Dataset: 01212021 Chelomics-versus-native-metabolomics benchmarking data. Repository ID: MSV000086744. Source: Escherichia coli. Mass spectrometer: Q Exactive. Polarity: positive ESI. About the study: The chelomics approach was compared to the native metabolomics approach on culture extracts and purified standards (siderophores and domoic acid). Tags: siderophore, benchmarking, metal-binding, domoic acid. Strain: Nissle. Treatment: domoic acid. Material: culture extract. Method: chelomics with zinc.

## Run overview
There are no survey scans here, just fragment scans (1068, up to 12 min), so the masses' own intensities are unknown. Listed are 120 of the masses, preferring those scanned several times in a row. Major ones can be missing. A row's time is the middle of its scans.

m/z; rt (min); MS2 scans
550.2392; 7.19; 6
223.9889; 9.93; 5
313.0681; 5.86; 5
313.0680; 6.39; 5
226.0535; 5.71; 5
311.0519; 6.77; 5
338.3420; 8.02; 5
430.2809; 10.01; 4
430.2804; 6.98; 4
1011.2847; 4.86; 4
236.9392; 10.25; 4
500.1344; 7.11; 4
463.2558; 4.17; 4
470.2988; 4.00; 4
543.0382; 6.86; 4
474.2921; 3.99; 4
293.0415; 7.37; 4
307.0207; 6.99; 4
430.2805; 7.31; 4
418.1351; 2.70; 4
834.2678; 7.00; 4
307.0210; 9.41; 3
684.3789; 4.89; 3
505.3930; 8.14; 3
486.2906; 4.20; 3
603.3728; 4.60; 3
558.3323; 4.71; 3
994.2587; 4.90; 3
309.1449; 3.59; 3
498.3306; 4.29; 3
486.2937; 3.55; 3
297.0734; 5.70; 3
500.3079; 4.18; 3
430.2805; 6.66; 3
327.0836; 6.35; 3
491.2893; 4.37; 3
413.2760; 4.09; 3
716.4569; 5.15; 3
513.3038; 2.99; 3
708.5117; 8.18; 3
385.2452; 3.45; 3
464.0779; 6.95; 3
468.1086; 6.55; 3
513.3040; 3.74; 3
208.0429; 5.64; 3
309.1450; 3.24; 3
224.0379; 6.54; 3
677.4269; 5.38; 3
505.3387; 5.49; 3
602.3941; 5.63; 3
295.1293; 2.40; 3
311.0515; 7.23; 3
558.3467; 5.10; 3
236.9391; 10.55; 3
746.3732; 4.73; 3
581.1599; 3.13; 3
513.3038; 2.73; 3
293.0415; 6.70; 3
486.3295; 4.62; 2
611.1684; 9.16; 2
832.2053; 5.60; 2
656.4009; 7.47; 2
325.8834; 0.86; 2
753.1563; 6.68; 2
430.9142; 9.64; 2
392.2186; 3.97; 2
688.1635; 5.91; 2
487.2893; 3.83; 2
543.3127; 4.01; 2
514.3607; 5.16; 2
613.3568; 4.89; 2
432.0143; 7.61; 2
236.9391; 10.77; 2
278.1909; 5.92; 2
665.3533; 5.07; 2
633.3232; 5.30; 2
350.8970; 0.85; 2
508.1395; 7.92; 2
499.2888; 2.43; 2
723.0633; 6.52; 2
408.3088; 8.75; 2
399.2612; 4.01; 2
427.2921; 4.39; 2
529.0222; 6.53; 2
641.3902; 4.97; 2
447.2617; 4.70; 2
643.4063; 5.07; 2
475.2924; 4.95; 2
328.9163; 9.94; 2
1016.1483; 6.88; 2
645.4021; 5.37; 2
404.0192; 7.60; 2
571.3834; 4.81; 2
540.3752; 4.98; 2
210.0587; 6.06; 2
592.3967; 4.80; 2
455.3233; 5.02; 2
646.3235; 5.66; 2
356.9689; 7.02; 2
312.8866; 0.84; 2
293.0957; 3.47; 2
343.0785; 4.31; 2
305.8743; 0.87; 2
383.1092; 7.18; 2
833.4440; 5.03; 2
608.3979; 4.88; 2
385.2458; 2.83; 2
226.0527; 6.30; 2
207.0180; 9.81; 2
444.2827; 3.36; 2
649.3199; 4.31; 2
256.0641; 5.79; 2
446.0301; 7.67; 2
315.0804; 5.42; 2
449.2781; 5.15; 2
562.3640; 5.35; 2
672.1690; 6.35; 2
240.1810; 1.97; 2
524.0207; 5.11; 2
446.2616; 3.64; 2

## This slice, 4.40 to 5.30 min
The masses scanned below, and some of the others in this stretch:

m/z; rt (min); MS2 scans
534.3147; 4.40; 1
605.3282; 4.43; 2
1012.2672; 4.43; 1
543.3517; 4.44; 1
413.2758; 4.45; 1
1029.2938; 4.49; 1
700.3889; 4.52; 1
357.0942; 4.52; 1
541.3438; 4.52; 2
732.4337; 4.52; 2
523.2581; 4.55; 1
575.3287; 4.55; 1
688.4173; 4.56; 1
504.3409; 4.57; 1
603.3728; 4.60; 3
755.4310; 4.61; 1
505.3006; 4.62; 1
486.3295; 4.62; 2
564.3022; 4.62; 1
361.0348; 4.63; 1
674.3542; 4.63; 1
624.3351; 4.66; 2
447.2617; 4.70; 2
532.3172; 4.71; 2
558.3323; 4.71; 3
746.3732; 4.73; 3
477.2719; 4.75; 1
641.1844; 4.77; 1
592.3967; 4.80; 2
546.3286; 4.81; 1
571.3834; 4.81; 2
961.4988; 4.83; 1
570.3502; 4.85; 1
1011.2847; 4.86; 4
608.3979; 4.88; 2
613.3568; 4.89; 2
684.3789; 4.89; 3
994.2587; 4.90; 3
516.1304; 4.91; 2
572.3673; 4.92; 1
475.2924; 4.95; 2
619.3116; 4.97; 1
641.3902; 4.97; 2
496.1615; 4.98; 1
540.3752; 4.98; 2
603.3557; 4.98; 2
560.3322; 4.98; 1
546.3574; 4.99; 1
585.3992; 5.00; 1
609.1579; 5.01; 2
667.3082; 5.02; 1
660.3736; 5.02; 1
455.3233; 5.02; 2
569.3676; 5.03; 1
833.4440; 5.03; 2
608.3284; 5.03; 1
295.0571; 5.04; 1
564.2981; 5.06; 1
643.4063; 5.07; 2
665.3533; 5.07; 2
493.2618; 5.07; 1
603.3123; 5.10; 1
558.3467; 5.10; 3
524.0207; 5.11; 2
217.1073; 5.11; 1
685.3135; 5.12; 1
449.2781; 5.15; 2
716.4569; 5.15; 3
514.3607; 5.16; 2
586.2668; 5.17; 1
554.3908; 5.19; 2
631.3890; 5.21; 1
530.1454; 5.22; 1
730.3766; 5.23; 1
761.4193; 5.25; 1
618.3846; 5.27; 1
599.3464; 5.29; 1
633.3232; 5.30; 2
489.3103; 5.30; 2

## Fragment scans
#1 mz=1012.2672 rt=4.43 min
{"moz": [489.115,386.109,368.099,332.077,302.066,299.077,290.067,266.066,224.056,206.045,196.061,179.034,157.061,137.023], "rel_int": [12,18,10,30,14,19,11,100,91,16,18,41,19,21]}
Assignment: [M+H]+ of C42H49N3O26; a weak lead is O=C(NC(COC(=O)C(COC(=O)C(CO)NC(=O)c1cc(C2OC(CO)C(O)C(O)C2O)cc(O)c1O)NC(=O)c1cc(C2OC(CO)C(O)C(O)C2O)cc(O)c1O)C(=O)O)c1cccc(O)c1O or something close to it. Confidence 0.51.
Assigned peaks:
  m/z 137.023 C7H5O3+
  m/z 157.061 C6H9N2O3+
  m/z 179.034 C9H7O4+
  m/z 196.061 C9H10NO4+
  m/z 206.045 C10H8NO4+
  m/z 224.056 C10H10NO5+
  m/z 266.066 C12H12NO6+
  m/z 290.067 C14H12NO6+
  m/z 299.077 C13H15O8+
  m/z 302.066 C15H12NO6+
  m/z 332.077 C16H14NO7+
  m/z 368.099 C16H18NO9+
  m/z 386.109 C16H20NO10+
  m/z 489.115 C22H21N2O11+

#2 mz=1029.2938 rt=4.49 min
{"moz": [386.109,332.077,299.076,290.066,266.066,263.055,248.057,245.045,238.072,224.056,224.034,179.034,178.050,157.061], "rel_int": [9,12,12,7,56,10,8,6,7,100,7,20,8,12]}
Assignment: Comes out with scan 1, and the two masses fit one molecule, C42H49N3O26, as [M+H]+ there and [M+NH4]+ here. Going by this scan only: [M+NH4]+ of C42H49N3O26; a weak lead is O=C(NC(COC(=O)C(COC(=O)C(CO)NC(=O)c1cccc(O)c1O)NC(=O)c1cc(C2OC(CO)C(O)C(O)C2O)cc(O)c1O)C(=O)O)c1cc(C2OC(CO)C(O)C(O)C2O)cc(O)c1O or something close to it. Confidence 0.51.
Possible structures for C42H49N3O26 [M+NH4]+ (probability):
  O=C(NC(COC(=O)C(COC(=O)C(CO)NC(=O)c1cccc(O)c1O)NC(=O)c1cc(C2OC(CO)C(O)C(O)C2O)cc(O)c1O)C(=O)O)c1cc(C2OC(CO)C(O)C(O)C2O)cc(O)c1O 26%
  O=C(NC(COC(=O)C(COC(=O)C(CO)NC(=O)c1cc(C2OC(CO)C(O)C(O)C2O)cc(O)c1O)NC(=O)c1cc(C2OC(CO)C(O)C(O)C2O)cc(O)c1O)C(=O)O)c1cccc(O)c1O 5%
  something else 69%
Assigned peaks:
  m/z 157.061 C6H9N2O3+
  m/z 178.050 C9H8NO3+
  m/z 179.034 C9H7O4+
  m/z 224.056 C10H10NO5+
  m/z 238.072 C11H12NO5+
  m/z 248.057 C12H10NO5+
  m/z 263.055 C13H11O6+
  m/z 266.066 C12H12NO6+
  m/z 290.066 C14H12NO6+
  m/z 299.076 C13H15O8+
  m/z 332.077 C16H14NO7+
  m/z 386.109 C16H20NO10+

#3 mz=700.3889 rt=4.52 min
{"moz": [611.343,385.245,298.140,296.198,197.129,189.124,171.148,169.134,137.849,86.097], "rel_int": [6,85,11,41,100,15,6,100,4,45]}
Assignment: By mass alone: 169.134 C9H17N2O+, 86.097 C5H12N+. Commonly read as 86.097 (leucine or isoleucine immonium), though other structures fit. Tentative formulas, best first: C40H51FN5O5+ 0.24. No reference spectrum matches.

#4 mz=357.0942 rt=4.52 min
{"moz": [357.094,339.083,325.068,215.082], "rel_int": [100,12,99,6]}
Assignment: C15H21N2O4S2+; most likely C15H20N2O4S2 as [M+H]+. No structure assigned. Confidence 0.71.
Possible structures for C15H20N2O4S2 [M+H]+ (probability):
  bisdethiobis(methylthio)gliotoxin, CSC1(CO)C(=O)N2C3C(=CC=CC3O)CC2(SC)C(=O)N1C 7%
  COCCN1C(=S)N(c2ccccc2OC)C2CS(=O)(=O)CC21 4%
  something else 89%
Assigned peaks:
  m/z 215.082 C12H11N2O2+
  m/z 325.068 C14H17N2O3S2+ loss of CH4O
  m/z 339.083 C15H19N2O3S2+ loss of H2O
  m/z 357.094 C15H21N2O4S2+ (precursor)

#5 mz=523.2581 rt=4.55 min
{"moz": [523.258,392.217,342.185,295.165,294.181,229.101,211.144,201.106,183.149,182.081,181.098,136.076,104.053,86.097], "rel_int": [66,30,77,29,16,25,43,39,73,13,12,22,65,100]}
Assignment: By mass alone: 136.076 C8H10NO+, 86.097 C5H12N+. Commonly read as 136.076 (tyrosine immonium), 86.097 (leucine or isoleucine immonium), though other structures fit. Formula: undetermined. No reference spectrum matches.

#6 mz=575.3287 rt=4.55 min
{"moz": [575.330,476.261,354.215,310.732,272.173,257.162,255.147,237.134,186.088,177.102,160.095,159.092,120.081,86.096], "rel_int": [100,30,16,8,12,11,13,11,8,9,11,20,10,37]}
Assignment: By mass alone: 159.092 C10H11N2+, 120.081 C8H10N+, 86.096 C5H12N+. Commonly read as 159.092 (tryptophan immonium), 120.081 (phenylalanine immonium), 86.096 (leucine or isoleucine immonium), though other structures fit. Formula: undetermined. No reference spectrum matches.

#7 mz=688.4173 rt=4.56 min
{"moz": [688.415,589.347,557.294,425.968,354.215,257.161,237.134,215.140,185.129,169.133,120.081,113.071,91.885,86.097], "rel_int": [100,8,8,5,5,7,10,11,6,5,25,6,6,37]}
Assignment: By mass alone: 120.081 C8H10N+, 113.071 C5H9N2O+, 86.097 C5H12N+. Commonly read as 120.081 (phenylalanine immonium), 86.097 (leucine or isoleucine immonium), though other structures fit. Formula: undetermined. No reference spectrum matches.

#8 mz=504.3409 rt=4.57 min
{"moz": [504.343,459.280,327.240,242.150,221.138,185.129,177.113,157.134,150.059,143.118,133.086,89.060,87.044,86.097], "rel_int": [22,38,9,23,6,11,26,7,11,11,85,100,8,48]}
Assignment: Ion formula probably C22H50NO11+. This scan alone may not settle the call. Confidence 0.82.
Assigned peaks:
  m/z 87.044 C4H7O2+
  m/z 89.060 C4H9O2+
  m/z 133.086 C6H13O3+
  m/z 177.113 C8H17O4+
  m/z 221.138 C10H21O5+
  m/z 459.280 C20H43O11+ loss of C2H7N
  m/z 504.343 C22H50NO11+ (precursor)

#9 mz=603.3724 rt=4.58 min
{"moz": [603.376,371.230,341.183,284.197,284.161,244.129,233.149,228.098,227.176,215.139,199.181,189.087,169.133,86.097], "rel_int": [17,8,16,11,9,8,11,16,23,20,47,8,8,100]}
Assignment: C27H51N6O9+; most likely C27H50N6O9 as [M+H]+. No structure assigned. Confidence 0.90. Class: Carboxylic acids and derivatives.
Assigned peaks:
  m/z 86.097 C5H12N+
  m/z 169.133 C9H17N2O+
  m/z 189.087 C7H13N2O4+
  m/z 199.181 C11H23N2O+
  m/z 215.139 C10H19N2O3+
  m/z 227.176 C12H23N2O2+
  m/z 228.098 C9H14N3O4+
  m/z 244.129 C10H18N3O4+
  m/z 284.161 C13H22N3O4+
  m/z 284.197 C14H26N3O3+
  m/z 341.183 C15H25N4O5+
  m/z 603.376 C27H51N6O9+ (precursor)

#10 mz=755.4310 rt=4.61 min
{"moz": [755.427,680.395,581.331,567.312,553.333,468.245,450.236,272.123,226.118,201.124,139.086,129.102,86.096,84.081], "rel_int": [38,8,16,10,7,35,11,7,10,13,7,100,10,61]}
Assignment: By mass alone: 129.102 C6H13N2O+, 86.096 C5H12N+, 84.081 C5H10N+. Commonly read as 84.081 (lysine or pipecolate immonium), though other structures fit. Formula: undetermined. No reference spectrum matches.

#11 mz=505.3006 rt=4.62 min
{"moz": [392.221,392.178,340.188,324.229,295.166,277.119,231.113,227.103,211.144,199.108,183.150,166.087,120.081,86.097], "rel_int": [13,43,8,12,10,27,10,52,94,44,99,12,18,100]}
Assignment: [M+H]+ of C26H40N4O6; a weak lead is Neuromedin N (1-4), CCC(C)C(N)C(=O)N1CCCC1C(=O)NC(Cc1ccc(O)cc1)C(=O)NC(C(=O)O)C(C)CC or something close to it. Confidence 0.51. Class: Polypeptides.
Assigned peaks:
  m/z 86.097 C5H12N+
  m/z 120.081 C8H10N+
  m/z 166.087 C9H12NO2+
  m/z 183.150 C10H19N2O+
  m/z 199.108 C9H15N2O3+
  m/z 211.144 C11H19N2O2+
  m/z 227.103 C10H15N2O4+
  m/z 231.113 C13H15N2O2+
  m/z 277.119 C14H17N2O4+
  m/z 295.166 C15H23N2O4+
  m/z 324.229 C17H30N3O3+
  m/z 340.188 C16H26N3O5+

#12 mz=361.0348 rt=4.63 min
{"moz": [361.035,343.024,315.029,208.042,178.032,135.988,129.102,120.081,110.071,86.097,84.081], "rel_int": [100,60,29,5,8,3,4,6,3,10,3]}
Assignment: Neutral losses: H2O to 343.024, CH2O2 to 315.029. By mass alone: 129.102 C6H13N2O+, 120.081 C8H10N+, 86.097 C5H12N+. Commonly read as 86.097 (leucine or isoleucine immonium), though other structures fit. Tentative formulas, best first: C12H13N2O9S+ 0.38. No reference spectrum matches.

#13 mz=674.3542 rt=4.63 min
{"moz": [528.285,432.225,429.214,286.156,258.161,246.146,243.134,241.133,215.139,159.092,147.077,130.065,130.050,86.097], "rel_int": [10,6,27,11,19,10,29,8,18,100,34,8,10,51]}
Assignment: By mass alone: 159.092 C10H11N2+, 147.077 C5H11N2O3+, 130.065 C9H8N+, 130.050 C5H8NO3+, 86.097 C5H12N+. Commonly read as 159.092 (tryptophan immonium), 86.097 (leucine or isoleucine immonium), though other structures fit. Formula: undetermined. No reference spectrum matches.

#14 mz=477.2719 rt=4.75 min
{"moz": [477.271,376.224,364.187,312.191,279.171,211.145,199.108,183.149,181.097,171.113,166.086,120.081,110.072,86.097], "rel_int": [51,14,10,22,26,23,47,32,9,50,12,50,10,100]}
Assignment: Ion formula probably C24H37N4O6+. This spectrum alone may not be enough to confirm it. Confidence 0.59.
Possible structures for C24H36N4O6 [M+H]+ (probability):
  CCC(C)C(NC(=O)C(N)C(C)O)C(=O)N1CCCC1C(=O)NC(Cc1ccccc1)C(=O)O (in silico) 7%
  CC(C)CC(NC(=O)C(N)C(C)O)C(=O)N1CCCC1C(=O)NC(Cc1ccccc1)C(=O)O (in silico) 4%
  something else 89%
Assigned peaks:
  m/z 86.097 C5H12N+
  m/z 110.072 C5H8N3+
  m/z 120.081 C8H10N+
  m/z 166.086 C9H12NO2+
  m/z 171.113 C8H15N2O2+
  m/z 181.097 C9H13N2O2+
  m/z 183.149 C10H19N2O+
  m/z 199.108 C9H15N2O3+
  m/z 211.145 C11H19N2O2+
  m/z 279.171 C15H23N2O3+
  m/z 312.191 C15H26N3O4+
  m/z 364.187 C18H26N3O5+
  m/z 376.224 C20H30N3O4+
  m/z 477.271 C24H37N4O6+ (precursor)

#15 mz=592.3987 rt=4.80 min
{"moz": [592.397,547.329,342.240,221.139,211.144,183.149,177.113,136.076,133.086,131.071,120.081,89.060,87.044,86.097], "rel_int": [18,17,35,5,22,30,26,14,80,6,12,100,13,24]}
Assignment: By mass alone: 136.076 C8H10NO+, 133.086 C6H13O3+, 131.071 C6H11O3+, 120.081 C8H10N+, 89.060 C4H9O2+, 87.044 C4H7O2+, 86.097 C5H12N+. Commonly read as 133.086 (polyethylene glycol unit), 89.060 (polyethylene glycol unit), 86.097 (leucine or isoleucine immonium), though other structures fit. Formula: undetermined. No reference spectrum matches.

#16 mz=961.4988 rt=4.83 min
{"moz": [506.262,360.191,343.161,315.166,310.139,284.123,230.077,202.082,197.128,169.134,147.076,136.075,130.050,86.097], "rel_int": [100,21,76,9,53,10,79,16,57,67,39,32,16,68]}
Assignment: By mass alone: 169.134 C9H17N2O+, 147.076 C5H11N2O3+, 130.050 C5H8NO3+, 86.097 C5H12N+. Formula: undetermined. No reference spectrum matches.

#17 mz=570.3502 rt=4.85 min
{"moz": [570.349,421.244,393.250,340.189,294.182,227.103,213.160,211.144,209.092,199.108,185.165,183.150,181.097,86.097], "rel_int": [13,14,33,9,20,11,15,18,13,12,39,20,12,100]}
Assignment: By mass alone: 86.097 C5H12N+. Commonly read as 86.097 (leucine or isoleucine immonium), though other structures fit. Formula: undetermined. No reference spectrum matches.

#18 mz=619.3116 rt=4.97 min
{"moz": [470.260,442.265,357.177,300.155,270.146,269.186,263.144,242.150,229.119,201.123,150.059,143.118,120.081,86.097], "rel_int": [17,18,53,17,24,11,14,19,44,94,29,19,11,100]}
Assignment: C26H47N6O9S+; most likely C26H46N6O9S as [M+H]+. No structure assigned. Confidence 0.75.
Possible structures for C26H46N6O9S [M+H]+ (probability):
  CCC(C)C(N)C(=O)NC(CCC(N)=O)C(=O)NC(CC(=O)O)C(=O)NC(CC(C)C)C(=O)NC(CCSC)C(=O)O (in silico) 10%
  CCC(C)C(NC(=O)C(CC(=O)O)NC(=O)C(CCC(N)=O)NC(=O)C(N)CC(C)C)C(=O)NC(CCSC)C(=O)O 9%
  something else 81%
Assigned peaks:
  m/z 86.097 C5H12N+
  m/z 120.081 C8H10N+
  m/z 143.118 C7H15N2O+
  m/z 150.059 C5H12NO2S+
  m/z 201.123 C9H17N2O3+
  m/z 229.119 C10H17N2O4+
  m/z 242.150 C11H20N3O3+
  m/z 269.186 C14H25N2O3+
  m/z 270.146 C12H20N3O4+
  m/z 300.155 C13H22N3O5+
  m/z 357.177 C15H25N4O6+

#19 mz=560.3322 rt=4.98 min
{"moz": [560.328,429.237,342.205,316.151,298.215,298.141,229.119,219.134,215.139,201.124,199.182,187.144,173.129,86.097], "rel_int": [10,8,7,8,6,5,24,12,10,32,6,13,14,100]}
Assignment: By mass alone: 173.129 C8H17N2O2+, 86.097 C5H12N+. Commonly read as 86.097 (leucine or isoleucine immonium), though other structures fit. Formula: undetermined. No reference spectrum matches.

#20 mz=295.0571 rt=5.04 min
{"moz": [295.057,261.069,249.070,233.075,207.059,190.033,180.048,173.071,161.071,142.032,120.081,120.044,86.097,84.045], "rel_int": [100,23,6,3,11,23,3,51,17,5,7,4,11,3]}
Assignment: Neutral losses: H2S to 261.069. Tentative formulas, best first: C13H15N2O2S2+ 0.81. The first would be C13H14N2O2S2 as [M+H]+. Assuming C13H15N2O2S2+: fragments: 261.069 C13H13N2O2S+, 249.070 C12H13N2O2S+, 233.075 C12H13N2OS+, 207.059 C10H11N2OS+, 190.033 C10H8NOS+, 180.048 C9H10NOS+, 173.071 C10H9N2O+, 161.071 C9H9N2O+, 142.032 C6H8NOS+, 120.081 C8H10N+, 120.044 C7H6NO+, 84.045 C4H6NO+. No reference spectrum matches.

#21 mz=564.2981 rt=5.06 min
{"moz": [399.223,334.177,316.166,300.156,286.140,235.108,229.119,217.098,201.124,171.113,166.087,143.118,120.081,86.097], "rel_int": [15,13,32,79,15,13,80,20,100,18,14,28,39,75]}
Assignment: By mass alone: 171.113 C8H15N2O2+, 166.087 C9H12NO2+, 143.118 C7H15N2O+, 120.081 C8H10N+, 86.097 C5H12N+. Commonly read as 120.081 (phenylalanine immonium), 86.097 (leucine or isoleucine immonium), though other structures fit. Formula: undetermined. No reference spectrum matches.

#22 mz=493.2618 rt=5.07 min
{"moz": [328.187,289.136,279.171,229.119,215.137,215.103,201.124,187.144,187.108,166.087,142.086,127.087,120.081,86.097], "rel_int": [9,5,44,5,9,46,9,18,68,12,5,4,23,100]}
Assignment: By mass alone: 166.087 C9H12NO2+, 120.081 C8H10N+, 86.097 C5H12N+. Commonly read as 120.081 (phenylalanine immonium), 86.097 (leucine or isoleucine immonium), though other structures fit. Formula: undetermined. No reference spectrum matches.

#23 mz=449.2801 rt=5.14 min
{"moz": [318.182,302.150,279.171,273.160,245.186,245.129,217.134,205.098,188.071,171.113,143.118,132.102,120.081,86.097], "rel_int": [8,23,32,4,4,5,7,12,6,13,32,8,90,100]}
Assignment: Tentative formulas, best first: C28H37N2O3+ 0.54. The first would be C28H36N2O3 as [M+H]+. Assuming C28H37N2O3+: fragment formulas: 279.171 C15H23N2O3+, 273.160 C16H21N2O2+, 245.186 C12H25N2O3+, 245.129 C14H17N2O2+, 217.134 C13H17N2O+, 205.098 C11H13N2O2+, 188.071 C11H10NO2+, 171.113 C8H15N2O2+, 143.118 C7H15N2O+, 132.102 C6H14NO2+, 120.081 C8H10N+, 86.097 C5H12N+. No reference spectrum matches.

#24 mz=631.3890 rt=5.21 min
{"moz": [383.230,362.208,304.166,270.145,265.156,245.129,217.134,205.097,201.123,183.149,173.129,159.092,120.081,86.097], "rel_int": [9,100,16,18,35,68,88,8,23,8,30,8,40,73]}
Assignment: By mass alone: 173.129 C8H17N2O2+, 159.092 C10H11N2+, 120.081 C8H10N+, 86.097 C5H12N+. Commonly read as 120.081 (phenylalanine immonium), 86.097 (leucine or isoleucine immonium), though other structures fit. Formula: undetermined. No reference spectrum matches.

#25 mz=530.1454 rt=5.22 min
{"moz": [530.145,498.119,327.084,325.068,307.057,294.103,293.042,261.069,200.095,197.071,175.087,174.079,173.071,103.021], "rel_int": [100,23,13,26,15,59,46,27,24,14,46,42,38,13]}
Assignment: Neutral losses: CH4O to 498.119. Tentative formulas, best first: C21H28N3O11S+ 0.23. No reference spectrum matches.

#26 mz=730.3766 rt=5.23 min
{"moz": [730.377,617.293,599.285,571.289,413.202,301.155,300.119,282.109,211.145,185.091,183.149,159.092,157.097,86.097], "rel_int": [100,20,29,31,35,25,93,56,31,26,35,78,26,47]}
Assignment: By mass alone: 159.092 C10H11N2+, 157.097 C7H13N2O2+, 86.097 C5H12N+. Commonly read as 159.092 (tryptophan immonium), 86.097 (leucine or isoleucine immonium), though other structures fit. Formula: undetermined. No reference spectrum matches.

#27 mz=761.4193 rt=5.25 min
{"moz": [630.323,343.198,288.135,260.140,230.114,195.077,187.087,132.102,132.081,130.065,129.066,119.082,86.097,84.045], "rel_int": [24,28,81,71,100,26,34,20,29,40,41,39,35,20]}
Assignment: C36H57N8O10+; most likely C36H56N8O10 as [M+H]+. No structure assigned. Confidence 0.82.
Assigned peaks:
  m/z 84.045 C4H6NO+
  m/z 86.097 C5H12N+
  m/z 119.082 C4H11N2O2+
  m/z 129.066 C5H9N2O2+
  m/z 130.065 C9H8N+
  m/z 132.081 C9H10N+
  m/z 132.102 C6H14NO2+
  m/z 187.087 C11H11N2O+
  m/z 195.077 C9H11N2O3+
  m/z 230.114 C9H16N3O4+
  m/z 260.140 C14H18N3O2+
  m/z 288.135 C15H18N3O3+
  m/z 630.323 C30H44N7O8+

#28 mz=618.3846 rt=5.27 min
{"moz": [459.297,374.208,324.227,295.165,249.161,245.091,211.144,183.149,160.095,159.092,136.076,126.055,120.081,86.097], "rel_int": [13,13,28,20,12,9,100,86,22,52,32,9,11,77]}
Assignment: [M+H]+ of C32H51N5O7; a weak lead is CCC(C)C(N)C(=O)N1CCCC1C(=O)NC(Cc1ccc(O)cc1)C(=O)NC(C(=O)NC(CC(C)C)C(=O)O)C(C)CC or something close to it. Confidence 0.52. Class: Polypeptides.
Assigned peaks:
  m/z 86.097 C5H12N+
  m/z 120.081 C8H10N+
  m/z 126.055 C6H8NO2+
  m/z 136.076 C8H10NO+
  m/z 159.092 C10H11N2+
  m/z 183.149 C10H19N2O+
  m/z 211.144 C11H19N2O2+
  m/z 249.161 C14H21N2O2+
  m/z 374.208 C20H28N3O4+
  m/z 459.297 C25H39N4O4+

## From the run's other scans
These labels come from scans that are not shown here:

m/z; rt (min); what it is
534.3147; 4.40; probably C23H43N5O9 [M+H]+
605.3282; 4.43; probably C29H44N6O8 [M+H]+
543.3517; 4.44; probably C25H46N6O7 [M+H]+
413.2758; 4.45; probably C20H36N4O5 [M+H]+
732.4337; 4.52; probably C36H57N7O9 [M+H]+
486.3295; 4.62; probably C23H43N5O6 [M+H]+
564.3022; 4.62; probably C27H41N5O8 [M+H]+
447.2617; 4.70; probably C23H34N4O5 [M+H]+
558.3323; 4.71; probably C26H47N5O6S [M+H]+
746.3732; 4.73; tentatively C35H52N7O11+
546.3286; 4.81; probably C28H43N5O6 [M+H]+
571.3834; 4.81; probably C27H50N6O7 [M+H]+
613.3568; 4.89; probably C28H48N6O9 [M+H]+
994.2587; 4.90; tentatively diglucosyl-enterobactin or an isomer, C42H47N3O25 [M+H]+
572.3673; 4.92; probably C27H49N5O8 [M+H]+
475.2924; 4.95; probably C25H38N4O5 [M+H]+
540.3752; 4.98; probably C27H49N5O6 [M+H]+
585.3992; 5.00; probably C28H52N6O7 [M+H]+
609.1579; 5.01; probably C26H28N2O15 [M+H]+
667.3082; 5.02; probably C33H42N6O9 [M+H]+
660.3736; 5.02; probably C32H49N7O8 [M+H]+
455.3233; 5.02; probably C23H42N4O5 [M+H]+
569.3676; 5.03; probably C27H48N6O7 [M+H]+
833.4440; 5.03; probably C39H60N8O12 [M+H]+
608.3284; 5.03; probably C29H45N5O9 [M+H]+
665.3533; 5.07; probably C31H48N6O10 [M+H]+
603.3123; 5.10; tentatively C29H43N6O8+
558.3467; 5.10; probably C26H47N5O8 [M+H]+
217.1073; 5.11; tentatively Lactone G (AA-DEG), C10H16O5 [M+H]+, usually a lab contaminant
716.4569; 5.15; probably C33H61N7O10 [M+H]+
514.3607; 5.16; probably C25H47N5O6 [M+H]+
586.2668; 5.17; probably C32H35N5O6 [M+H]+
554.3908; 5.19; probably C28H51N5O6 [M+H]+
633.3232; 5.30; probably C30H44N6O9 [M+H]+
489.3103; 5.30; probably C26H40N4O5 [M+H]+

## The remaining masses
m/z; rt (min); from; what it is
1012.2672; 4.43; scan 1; tentatively O=C(NC(COC(=O)C(COC(=O)C(CO)NC(=O)c1cc(C2OC(CO)C(O)C(O)C2O)cc(O)c1O)NC(=O)c1cc(C2OC(CO)C(O)C(O)C2O)cc(O)c1O)C(=O)O)c1cccc(O)c1O or an isomer, C42H49N3O26 [M+H]+
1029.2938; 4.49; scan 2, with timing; tentatively O=C(NC(COC(=O)C(COC(=O)C(CO)NC(=O)c1cccc(O)c1O)NC(=O)c1cc(C2OC(CO)C(O)C(O)C2O)cc(O)c1O)C(=O)O)c1cc(C2OC(CO)C(O)C(O)C2O)cc(O)c1O or an isomer, C42H49N3O26 [M+NH4]+, though it may just be [M+NH4]+ of the molecule that gives 1012.2672 (C42H49N3O26)
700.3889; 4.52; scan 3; unlabelled
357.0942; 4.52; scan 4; probably C15H20N2O4S2 [M+H]+
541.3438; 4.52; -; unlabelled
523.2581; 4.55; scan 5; unlabelled
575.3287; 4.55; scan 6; unlabelled
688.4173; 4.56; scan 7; unlabelled
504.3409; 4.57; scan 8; tentatively C22H50NO11+
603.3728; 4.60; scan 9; probably C27H50N6O9 [M+H]+
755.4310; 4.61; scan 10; unlabelled
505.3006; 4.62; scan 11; tentatively Neuromedin N (1-4) or an isomer, C26H40N4O6 [M+H]+
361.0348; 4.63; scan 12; unlabelled
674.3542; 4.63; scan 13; unlabelled
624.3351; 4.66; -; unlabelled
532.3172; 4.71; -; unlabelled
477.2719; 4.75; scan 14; tentatively C24H37N4O6+
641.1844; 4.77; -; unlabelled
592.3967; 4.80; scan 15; unlabelled
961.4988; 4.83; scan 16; unlabelled
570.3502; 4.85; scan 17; unlabelled
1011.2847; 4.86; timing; probably [M+NH4]+ of the molecule that gives 994.2587 (tentatively diglucosyl-enterobactin or an isomer)
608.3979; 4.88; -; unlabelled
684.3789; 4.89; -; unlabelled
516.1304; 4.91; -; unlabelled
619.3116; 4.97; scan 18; probably C26H46N6O9S [M+H]+
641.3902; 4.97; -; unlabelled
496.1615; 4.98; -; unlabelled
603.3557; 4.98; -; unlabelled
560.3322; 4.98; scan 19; unlabelled
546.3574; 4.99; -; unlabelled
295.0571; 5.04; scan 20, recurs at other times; unlabelled (perhaps background, or a peak's tail)
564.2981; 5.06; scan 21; unlabelled
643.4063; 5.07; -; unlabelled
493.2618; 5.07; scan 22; unlabelled
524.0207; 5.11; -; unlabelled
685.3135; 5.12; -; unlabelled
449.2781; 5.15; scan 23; unlabelled
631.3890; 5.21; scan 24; unlabelled
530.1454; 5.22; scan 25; unlabelled
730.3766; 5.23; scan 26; unlabelled
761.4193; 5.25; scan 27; probably C36H56N8O10 [M+H]+
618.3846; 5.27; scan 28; tentatively CCC(C)C(N)C(=O)N1CCCC1C(=O)NC(Cc1ccc(O)cc1)C(=O)NC(C(=O)NC(CC(C)C)C(=O)O)C(C)CC or an isomer, C32H51N5O7 [M+H]+
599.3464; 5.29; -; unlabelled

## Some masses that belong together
- At 4.90 min, 2 masses probably come from one molecule, tentatively diglucosyl-enterobactin or an isomer (C42H47N3O25): 994.2587 [M+H]+ and 1011.2847 [M+NH4]+.